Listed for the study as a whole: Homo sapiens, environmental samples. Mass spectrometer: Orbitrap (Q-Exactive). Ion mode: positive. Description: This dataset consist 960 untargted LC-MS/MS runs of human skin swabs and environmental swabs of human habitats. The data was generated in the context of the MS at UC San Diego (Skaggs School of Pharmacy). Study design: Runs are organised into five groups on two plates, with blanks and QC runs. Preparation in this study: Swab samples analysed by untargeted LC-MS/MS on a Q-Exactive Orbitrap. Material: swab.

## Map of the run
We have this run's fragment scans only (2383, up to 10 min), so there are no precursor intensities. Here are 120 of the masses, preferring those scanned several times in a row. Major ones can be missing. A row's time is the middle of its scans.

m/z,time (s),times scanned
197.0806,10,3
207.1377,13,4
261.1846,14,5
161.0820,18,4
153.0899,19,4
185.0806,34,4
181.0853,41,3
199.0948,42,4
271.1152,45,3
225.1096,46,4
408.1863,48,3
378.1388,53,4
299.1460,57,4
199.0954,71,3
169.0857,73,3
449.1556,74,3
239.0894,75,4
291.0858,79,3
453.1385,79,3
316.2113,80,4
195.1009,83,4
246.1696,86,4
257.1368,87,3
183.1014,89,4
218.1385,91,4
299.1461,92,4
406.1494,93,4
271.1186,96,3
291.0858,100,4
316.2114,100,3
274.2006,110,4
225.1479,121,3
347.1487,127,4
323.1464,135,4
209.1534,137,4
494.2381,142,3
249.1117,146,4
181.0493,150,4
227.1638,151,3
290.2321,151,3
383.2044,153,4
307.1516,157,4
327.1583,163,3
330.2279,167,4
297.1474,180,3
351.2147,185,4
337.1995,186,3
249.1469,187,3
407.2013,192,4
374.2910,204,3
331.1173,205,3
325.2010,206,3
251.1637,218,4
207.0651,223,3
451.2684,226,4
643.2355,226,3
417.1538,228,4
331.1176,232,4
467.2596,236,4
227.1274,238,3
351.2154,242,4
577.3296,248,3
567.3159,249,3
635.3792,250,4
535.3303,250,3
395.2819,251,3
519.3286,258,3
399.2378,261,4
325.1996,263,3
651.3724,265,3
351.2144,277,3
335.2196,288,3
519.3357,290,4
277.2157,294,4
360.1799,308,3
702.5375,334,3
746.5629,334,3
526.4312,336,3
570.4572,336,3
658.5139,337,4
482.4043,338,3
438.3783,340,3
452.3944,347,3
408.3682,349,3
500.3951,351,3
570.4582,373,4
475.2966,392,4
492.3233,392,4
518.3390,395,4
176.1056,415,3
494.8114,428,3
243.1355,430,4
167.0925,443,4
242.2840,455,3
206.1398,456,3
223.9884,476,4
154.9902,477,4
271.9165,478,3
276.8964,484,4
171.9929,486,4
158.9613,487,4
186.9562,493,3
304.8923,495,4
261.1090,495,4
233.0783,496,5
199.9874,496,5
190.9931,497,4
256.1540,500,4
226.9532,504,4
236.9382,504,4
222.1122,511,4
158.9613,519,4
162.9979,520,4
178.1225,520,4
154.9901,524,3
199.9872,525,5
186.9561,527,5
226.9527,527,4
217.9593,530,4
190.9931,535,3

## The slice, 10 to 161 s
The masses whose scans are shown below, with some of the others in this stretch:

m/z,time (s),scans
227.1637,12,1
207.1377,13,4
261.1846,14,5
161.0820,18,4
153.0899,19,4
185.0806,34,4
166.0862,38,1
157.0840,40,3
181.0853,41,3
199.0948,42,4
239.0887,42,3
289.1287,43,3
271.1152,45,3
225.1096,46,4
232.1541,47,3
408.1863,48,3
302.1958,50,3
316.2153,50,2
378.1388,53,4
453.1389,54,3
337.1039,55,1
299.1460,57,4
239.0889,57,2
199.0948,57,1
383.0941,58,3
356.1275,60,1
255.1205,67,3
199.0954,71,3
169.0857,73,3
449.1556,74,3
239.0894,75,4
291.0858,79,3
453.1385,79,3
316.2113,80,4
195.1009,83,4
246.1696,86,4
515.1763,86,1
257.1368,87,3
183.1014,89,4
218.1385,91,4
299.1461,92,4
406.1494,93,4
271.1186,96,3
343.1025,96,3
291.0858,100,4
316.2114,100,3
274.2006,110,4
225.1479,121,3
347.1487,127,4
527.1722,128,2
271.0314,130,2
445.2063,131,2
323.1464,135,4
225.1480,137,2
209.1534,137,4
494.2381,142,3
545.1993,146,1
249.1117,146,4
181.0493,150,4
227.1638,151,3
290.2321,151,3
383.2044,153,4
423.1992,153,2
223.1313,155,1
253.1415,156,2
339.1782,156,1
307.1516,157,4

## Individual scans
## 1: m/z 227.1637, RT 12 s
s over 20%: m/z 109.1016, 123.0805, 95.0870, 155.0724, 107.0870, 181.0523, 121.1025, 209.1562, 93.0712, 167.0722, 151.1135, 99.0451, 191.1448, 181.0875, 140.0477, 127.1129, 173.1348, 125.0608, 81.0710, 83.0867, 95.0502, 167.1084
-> Ion formula C13H23O3+; adduct and structure open.

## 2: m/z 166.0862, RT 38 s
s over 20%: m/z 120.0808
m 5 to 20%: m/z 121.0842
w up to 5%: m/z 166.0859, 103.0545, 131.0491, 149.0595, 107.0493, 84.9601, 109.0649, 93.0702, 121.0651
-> Ion formula C9H12NO2+; adduct and structure open. Likely class: Carboxylic acids and derivatives.
Peaks: 120.0808 C8H10N+ (CH2O2 lost) | 166.0859 C9H12NO2+ (precursor)

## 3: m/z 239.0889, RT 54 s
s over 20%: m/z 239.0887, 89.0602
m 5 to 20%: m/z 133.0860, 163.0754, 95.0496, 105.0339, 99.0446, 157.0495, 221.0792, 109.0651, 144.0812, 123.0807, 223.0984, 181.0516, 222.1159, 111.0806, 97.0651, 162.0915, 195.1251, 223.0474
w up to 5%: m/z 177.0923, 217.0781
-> Best ion formula, uncertain: C10H16NaO5+. A better scan would help confirm this.

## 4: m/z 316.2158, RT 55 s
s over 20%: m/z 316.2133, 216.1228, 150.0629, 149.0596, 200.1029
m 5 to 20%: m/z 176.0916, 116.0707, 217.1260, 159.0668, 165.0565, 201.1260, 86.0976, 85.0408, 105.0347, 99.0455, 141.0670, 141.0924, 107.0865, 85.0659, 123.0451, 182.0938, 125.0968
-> Low-mass fragments fit 116.0707 C5H10NO2+. Formula: undetermined. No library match.

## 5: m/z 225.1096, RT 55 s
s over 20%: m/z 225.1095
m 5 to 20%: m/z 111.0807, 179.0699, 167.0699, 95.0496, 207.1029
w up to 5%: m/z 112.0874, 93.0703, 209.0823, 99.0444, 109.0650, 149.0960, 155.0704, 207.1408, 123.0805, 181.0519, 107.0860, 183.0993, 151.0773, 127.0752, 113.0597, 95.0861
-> C10H18NaO4+; most likely C10H18O4 as [M+Na]+. No structure assigned. A better scan would help confirm this.
Peaks: 93.0703 C7H9+ | 95.0496 C6H7O+ | 95.0861 C7H11+ (C3H7NaO4 lost) | 99.0444 C5H7O2+ (C5H11NaO2 lost) | 107.0860 C8H11+ | 109.0650 C7H9O+ | 111.0807 C7H11O+ (C3H7NaO3 lost) | 113.0597 C6H9O2+ (C4H9NaO2 lost) | 127.0752 C7H11O2+ (C3H7NaO2 lost) | 155.0704 C8H11O3+ | 183.0993 C8H16NaO3+ (C2H2O lost) | 225.1095 C10H18NaO4+ (precursor)

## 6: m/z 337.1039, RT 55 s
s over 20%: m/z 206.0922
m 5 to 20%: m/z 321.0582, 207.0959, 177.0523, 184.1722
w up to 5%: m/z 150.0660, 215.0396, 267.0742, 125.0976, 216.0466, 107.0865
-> Formula: undetermined. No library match.

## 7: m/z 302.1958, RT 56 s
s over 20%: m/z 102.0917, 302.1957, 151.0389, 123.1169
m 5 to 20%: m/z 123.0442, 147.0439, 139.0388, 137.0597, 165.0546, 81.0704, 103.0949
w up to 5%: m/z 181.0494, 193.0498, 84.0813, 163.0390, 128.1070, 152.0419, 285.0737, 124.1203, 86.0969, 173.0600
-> Likely CC1(C)CC(OC(=O)CCC(=O)O)CC(C)(C)N1CCO (C15H27NO5, [M+H]+).
Peaks: 81.0704 C6H9+ | 102.0917 C5H12NO+ | 123.0442 C7H7O2+ | 123.1169 C9H15+ (C6H13NO5 lost) | 137.0597 C8H9O2+ | 139.0388 C7H7O3+ | 147.0439 C9H7O2+ | 151.0389 C8H7O3+ | 165.0546 C9H9O3+ | 302.1957 C15H28NO5+ (precursor)
Ranked candidates for C15H27NO5 [M+H]+: CC1(C)CC(OC(=O)CCC(=O)O)CC(C)(C)N1CCO: 0.71 | other: 0.29

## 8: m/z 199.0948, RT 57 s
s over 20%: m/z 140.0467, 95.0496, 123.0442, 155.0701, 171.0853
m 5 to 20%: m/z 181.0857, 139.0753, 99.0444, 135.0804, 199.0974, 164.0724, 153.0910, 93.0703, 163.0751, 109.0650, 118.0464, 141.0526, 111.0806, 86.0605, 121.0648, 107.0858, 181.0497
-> Losses from the precursor: H2O to 181.0857, 2 H2O to 163.0751. Low-mass fragments fit 155.0701 C8H11O3+, 123.0442 C7H7O2+, 121.0648 C8H9O+, 111.0806 C7H11O+, 109.0650 C7H9O+, 107.0858 C8H11+, 99.0444 C5H7O2+. Formula: undetermined. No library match.

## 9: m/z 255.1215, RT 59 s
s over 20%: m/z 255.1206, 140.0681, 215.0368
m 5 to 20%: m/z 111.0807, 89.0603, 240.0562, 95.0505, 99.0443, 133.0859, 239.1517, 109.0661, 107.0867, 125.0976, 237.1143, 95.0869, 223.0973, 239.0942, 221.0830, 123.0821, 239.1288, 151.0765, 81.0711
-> Low-mass fragments fit 111.0807 C7H11O+, 99.0443 C5H7O2+. Formula: undetermined. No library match.

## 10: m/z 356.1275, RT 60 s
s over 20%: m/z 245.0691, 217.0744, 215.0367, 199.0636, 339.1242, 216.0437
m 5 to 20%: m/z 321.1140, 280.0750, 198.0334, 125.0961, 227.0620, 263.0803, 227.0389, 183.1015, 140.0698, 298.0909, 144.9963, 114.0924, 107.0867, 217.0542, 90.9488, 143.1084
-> Reads as metal adduct ion.

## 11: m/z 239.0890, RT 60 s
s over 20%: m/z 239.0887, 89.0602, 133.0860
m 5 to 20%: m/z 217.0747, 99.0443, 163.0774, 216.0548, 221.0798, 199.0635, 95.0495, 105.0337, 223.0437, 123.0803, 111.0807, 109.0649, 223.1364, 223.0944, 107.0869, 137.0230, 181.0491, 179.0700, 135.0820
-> Best ion formula, uncertain: C10H16NaO5+. A better scan would help confirm this.

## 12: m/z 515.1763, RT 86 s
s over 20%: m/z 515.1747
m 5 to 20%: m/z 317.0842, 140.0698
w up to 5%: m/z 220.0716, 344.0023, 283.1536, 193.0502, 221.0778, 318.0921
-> Formula candidates: C24H27N4O9+ 0.16. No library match.

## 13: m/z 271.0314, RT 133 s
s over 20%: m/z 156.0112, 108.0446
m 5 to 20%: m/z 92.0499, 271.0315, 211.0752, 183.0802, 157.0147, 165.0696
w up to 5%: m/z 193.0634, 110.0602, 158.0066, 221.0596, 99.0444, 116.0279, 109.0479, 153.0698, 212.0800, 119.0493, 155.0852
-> C9H10N4O2S2, [M+H]+: sulfamethizole or an isomer (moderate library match). Cc1nnc(NS(=O)(=O)c2ccc(N)cc2)s1. Belongs to Benzenoids / Benzene and substituted derivatives.
Peaks: 92.0499 C6H6N+ (C3H5N3O2S2 lost) | 108.0446 C6H6NO+ (C3H5N3OS2 lost) | 116.0279 C3H6N3S+ (C6H5NO2S lost) | 156.0112 C6H6NO2S+ (C3H5N3S lost) | 271.0315 C9H11N4O2S2+ (precursor)

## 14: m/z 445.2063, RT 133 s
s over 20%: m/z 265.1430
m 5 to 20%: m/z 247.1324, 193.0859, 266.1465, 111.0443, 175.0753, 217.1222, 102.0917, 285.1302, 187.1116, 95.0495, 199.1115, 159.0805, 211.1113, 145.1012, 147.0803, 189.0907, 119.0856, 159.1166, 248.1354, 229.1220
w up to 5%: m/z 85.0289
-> [M+H]+ of C21H32O10; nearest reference OC1C(CO)OC(OC2CC3(C)COC(C)(C2)C3(O)C=CC(C)=CC(=O)O)C(O)C1O, or a close isomer. Class: Prenol lipids.
Peaks: 85.0289 C4H5O2+ | 95.0495 C6H7O+ | 111.0443 C6H7O2+ | 119.0856 C9H11+ | 145.1012 C11H13+ | 147.0803 C10H11O+ | 159.0805 C11H11O+ | 159.1166 C12H15+ | 175.0753 C11H11O2+ | 187.1116 C13H15O+ | 189.0907 C12H13O2+ | 193.0859 C11H13O3+ | 199.1115 C14H15O+ | 211.1113 C15H15O+ | 217.1222 C14H17O2+ | 229.1220 C15H17O2+ | 247.1324 C15H19O3+ (C6H14O7 lost) | 265.1430 C15H21O4+ (C6H12O6 lost)

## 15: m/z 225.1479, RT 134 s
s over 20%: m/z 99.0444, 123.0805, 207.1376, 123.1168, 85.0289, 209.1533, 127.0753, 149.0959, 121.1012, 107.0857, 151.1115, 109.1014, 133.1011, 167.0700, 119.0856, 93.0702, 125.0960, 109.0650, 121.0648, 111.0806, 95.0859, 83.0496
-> Ion formula C13H21O3+; adduct and structure open.
Peaks: 83.0496 C5H7O+ (C8H14O2 lost) | 85.0289 C4H5O2+ (C9H16O lost) | 93.0702 C7H9+ (C6H12O3 lost) | 95.0859 C7H11+ (C6H10O3 lost) | 99.0444 C5H7O2+ (C8H14O lost) | 107.0857 C8H11+ (C5H10O3 lost) | 109.0650 C7H9O+ (C6H12O2 lost) | 109.1014 C8H13+ (C5H8O3 lost) | 111.0806 C7H11O+ (C6H10O2 lost) | 119.0856 C9H11+ (C4H10O3 lost) | 121.0648 C8H9O+ (C5H12O2 lost) | 123.1168 C9H15+ (C4H6O3 lost) | 127.0753 C7H11O2+ (C6H10O lost) | 151.1115 C10H15O+ (C3H6O2 lost) | 167.0700 C9H11O3+ (C4H10 lost) | 207.1376 C13H19O2+ (H2O lost)

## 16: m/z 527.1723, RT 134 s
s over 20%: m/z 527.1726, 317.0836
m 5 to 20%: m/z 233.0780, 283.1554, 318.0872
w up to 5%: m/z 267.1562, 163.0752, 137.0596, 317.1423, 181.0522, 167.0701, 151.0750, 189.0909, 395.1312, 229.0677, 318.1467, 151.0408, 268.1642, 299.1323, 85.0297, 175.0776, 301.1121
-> C22H32NaO13+; most likely C22H32O13 as [M+Na]+. No structure assigned.
Peaks: 137.0596 C8H9O2+ | 151.0750 C9H11O2+ | 163.0752 C10H11O2+ | 167.0701 C9H11O3+ | 189.0909 C12H13O2+ | 229.0677 C8H14NaO6+ | 233.0780 C11H14NaO4+ | 267.1562 C13H24NaO4+ | 317.0836 C11H18NaO9+ | 395.1312 C17H24NaO9+ (C5H8O4 lost) | 527.1726 C22H32NaO13+ (precursor)
Ranked candidates for C22H32O13 [M+Na]+: COc1cc(C=CCO)cc(OC)c1OC1OC(COC2OCC(O)(CO)C2O)C(O)C(O)C1O: 0.18 | other: 0.82

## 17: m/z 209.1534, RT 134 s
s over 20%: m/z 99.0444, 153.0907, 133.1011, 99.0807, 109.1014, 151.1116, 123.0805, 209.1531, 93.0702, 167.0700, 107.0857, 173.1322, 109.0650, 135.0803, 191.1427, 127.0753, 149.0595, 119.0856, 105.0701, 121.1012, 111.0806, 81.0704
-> Level 4: C13H21O2+.
Peaks: 81.0704 C6H9+ (C7H12O2 lost) | 93.0702 C7H9+ (C6H12O2 lost) | 99.0444 C5H7O2+ (C8H14 lost) | 99.0807 C6H11O+ (C7H10O lost) | 105.0701 C8H9+ (C5H12O2 lost) | 107.0857 C8H11+ (C5H10O2 lost) | 109.0650 C7H9O+ (C6H12O lost) | 109.1014 C8H13+ (C5H8O2 lost) | 111.0806 C7H11O+ (C6H10O lost) | 119.0856 C9H11+ (C4H10O2 lost) | 127.0753 C7H11O2+ (C6H10 lost) | 151.1116 C10H15O+ (C3H6O lost) | 173.1322 C13H17+ (2 H2O lost) | 191.1427 C13H19O+ (H2O lost) | 209.1531 C13H21O2+ (precursor)

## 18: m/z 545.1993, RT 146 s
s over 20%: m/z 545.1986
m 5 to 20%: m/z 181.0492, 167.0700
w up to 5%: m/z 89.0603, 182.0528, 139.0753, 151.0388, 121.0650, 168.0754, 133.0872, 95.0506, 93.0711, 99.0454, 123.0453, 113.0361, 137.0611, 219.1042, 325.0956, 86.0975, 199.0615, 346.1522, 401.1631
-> C26H34NaO11+; most likely C26H34O11 as [M+Na]+. No structure assigned.
Peaks: 89.0603 C4H9O2+ | 121.0650 C8H9O+ | 139.0753 C8H11O2+ | 151.0388 C8H7O3+ | 167.0700 C9H11O3+ | 181.0492 C9H9O4+ | 545.1986 C26H34NaO11+ (precursor)

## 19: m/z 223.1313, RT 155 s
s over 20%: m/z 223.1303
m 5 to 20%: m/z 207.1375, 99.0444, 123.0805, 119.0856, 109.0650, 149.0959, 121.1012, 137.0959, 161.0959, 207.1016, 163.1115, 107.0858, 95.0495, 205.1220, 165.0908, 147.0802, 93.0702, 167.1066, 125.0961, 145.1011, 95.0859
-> Losses from the precursor: H2O to 205.1220, C2H4O2 to 163.1115. Low-mass fragments fit 163.1115 C11H15O+, 145.1011 C11H13+, 137.0959 C9H13O+, 119.0856 C9H11+, 109.0650 C7H9O+, 107.0858 C8H11+, 99.0444 C5H7O2+, 95.0859 C7H11+, 95.0495 C6H7O+, 93.0702 C7H9+. Formula: undetermined. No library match.

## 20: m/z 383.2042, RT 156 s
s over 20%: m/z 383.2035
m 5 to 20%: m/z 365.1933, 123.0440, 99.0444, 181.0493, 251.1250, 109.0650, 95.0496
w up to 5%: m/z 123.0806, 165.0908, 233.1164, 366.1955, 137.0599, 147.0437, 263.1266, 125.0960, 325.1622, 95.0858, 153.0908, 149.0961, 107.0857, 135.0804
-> Best ion formula, uncertain: C18H32NaO7+.
Peaks: 95.0496 C6H7O+ | 95.0858 C7H11+ | 99.0444 C5H7O2+ | 107.0857 C8H11+ | 109.0650 C7H9O+ | 123.0440 C7H7O2+ | 137.0599 C8H9O2+ | 147.0437 C9H7O2+ | 165.0908 C10H13O2+ | 181.0493 C9H9O4+ | 251.1250 C12H20NaO4+ (C6H12O3 lost) | 325.1622 C15H26NaO6+ (C3H6O lost) | 365.1933 C18H30NaO6+ (H2O lost) | 383.2035 C18H32NaO7+ (precursor)

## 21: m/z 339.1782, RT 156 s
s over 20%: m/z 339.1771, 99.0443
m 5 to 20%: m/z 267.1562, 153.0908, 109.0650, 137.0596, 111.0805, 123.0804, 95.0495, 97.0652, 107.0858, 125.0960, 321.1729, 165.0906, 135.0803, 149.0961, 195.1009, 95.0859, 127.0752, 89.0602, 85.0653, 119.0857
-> Low-mass fragments fit 127.0752 C7H11O2+, 119.0857 C9H11+, 111.0805 C7H11O+, 109.0650 C7H9O+, 107.0858 C8H11+, 99.0443 C5H7O2+, 97.0652 C6H9O+, 95.0859 C7H11+, 95.0495 C6H7O+, 89.0602 C4H9O2+, 85.0653 C5H9O+. Commonly read as 89.0602 (polyethylene glycol unit), though other structures fit. Formula: undetermined. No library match.

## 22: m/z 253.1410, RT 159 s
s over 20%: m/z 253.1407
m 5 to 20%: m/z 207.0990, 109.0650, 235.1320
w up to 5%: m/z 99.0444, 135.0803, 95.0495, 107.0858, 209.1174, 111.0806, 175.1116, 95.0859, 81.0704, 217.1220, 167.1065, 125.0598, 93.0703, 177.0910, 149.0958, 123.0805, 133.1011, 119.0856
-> Best ion formula, uncertain: C12H22NaO4+. This spectrum alone may not be enough to confirm it.
Peaks: 81.0704 C6H9+ (C6H13NaO4 lost) | 93.0703 C7H9+ | 95.0495 C6H7O+ | 95.0859 C7H11+ (C5H11NaO4 lost) | 99.0444 C5H7O2+ (C7H15NaO2 lost) | 107.0858 C8H11+ | 109.0650 C7H9O+ | 111.0806 C7H11O+ (C5H11NaO3 lost) | 119.0856 C9H11+ | 125.0598 C7H9O2+ | 167.1065 C10H15O2+ | 175.1116 C12H15O+ | 207.0990 C10H16NaO3+ (C2H6O lost) | 253.1407 C12H22NaO4+ (precursor)

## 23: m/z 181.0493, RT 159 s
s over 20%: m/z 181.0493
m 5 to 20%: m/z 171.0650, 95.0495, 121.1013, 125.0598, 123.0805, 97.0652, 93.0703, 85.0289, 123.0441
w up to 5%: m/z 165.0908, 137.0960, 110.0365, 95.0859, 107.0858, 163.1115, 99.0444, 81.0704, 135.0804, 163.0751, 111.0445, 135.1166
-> Ion formula C9H9O4+; adduct and structure open. Possibly formed in the source.

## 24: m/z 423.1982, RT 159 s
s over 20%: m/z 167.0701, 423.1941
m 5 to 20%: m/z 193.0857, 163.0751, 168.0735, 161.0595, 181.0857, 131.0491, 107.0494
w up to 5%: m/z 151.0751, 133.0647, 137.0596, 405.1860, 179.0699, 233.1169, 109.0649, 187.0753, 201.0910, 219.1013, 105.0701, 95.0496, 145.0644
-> Low-mass fragments fit 107.0494 C7H7O+. Formula candidates: C26H31O3S+ 0.37; C20H32NaO8+ 0.25; C17H31N2O10+ 0.20. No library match.

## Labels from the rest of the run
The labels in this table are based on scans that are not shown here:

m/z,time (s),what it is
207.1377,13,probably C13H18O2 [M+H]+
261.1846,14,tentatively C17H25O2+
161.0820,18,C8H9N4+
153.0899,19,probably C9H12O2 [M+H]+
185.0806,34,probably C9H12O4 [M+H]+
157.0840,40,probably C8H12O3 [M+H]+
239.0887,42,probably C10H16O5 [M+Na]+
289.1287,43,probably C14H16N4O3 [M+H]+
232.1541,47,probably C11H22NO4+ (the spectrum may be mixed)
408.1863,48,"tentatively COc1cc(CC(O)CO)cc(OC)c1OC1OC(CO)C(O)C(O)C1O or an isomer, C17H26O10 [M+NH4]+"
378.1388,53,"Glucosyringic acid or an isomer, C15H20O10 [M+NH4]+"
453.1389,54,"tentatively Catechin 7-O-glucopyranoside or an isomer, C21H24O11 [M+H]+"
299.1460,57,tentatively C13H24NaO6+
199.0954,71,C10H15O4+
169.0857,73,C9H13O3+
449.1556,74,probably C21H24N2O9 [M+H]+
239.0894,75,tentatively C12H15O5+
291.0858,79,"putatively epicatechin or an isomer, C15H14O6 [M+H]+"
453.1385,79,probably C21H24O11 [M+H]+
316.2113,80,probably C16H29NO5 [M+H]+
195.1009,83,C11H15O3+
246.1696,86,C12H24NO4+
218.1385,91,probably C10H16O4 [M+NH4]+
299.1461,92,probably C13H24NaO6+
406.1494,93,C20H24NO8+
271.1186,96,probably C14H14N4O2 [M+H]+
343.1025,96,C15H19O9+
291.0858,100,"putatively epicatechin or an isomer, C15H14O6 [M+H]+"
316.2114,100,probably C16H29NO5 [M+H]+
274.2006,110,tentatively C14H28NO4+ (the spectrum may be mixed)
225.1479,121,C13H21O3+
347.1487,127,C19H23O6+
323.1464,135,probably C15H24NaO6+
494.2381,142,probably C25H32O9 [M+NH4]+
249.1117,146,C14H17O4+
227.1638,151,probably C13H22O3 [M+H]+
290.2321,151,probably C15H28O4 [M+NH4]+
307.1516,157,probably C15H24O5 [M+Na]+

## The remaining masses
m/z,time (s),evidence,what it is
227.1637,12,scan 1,probably C13H23O3+
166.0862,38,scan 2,C9H12NO2+
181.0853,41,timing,probably [M+H-2H2O]+ of the molecule that gives 239.0887 (C10H16O5)
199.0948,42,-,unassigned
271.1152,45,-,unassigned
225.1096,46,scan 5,probably C10H18O4 [M+Na]+
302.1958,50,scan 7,"likely CC1(C)CC(OC(=O)CCC(=O)O)CC(C)(C)N1CCO, C15H27NO5 [M+H]+, usually a lab contaminant"
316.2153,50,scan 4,unassigned
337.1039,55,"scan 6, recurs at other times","unassigned (perhaps background, or a peak's tail)"
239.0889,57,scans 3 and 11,tentatively C10H16NaO5+
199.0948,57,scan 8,unassigned
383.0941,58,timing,probably [M+Na]+ of the molecule that gives 378.1388 (Glucosyringic acid or an isomer)
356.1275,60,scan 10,probably a metal adduct ion
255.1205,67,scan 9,unassigned
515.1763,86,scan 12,unassigned
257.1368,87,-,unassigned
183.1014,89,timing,probably [M+H-H2O]+ of the molecule that gives 218.1385 (C10H16O4)
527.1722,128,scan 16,probably C22H32O13 [M+Na]+
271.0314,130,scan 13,"tentatively sulfamethizole or an isomer, C9H10N4O2S2 [M+H]+, often an added standard"
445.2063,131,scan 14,"tentatively CC(C=CC1(O)C2(C)COC1(C)CC(OC1OC(CO)C(O)C(O)C1O)C2)=CC(=O)O or an isomer, C21H32O10 [M+H]+"
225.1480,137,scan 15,C13H21O3+
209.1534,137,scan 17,C13H21O2+
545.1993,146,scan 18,probably C26H34O11 [M+Na]+
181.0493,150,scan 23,probably C9H9O4+
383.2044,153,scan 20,tentatively C18H32NaO7+
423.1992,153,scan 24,unassigned
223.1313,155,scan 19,unassigned
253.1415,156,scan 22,tentatively C12H22NaO4+
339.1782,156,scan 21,unassigned

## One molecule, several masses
- At 42 s, 2 masses probably come from one molecule, C10H16O5: 239.0887 [M+Na]+ and 181.0853 [M+H-2H2O]+.
- At 53 s, 2 masses probably come from one molecule, Glucosyringic acid or an isomer (C15H20O10): 378.1388 [M+NH4]+ and 383.0941 [M+Na]+.
- At 91 s, 2 masses probably come from one molecule, C10H16O4: 218.1385 [M+NH4]+ and 183.1014 [M+H-H2O]+.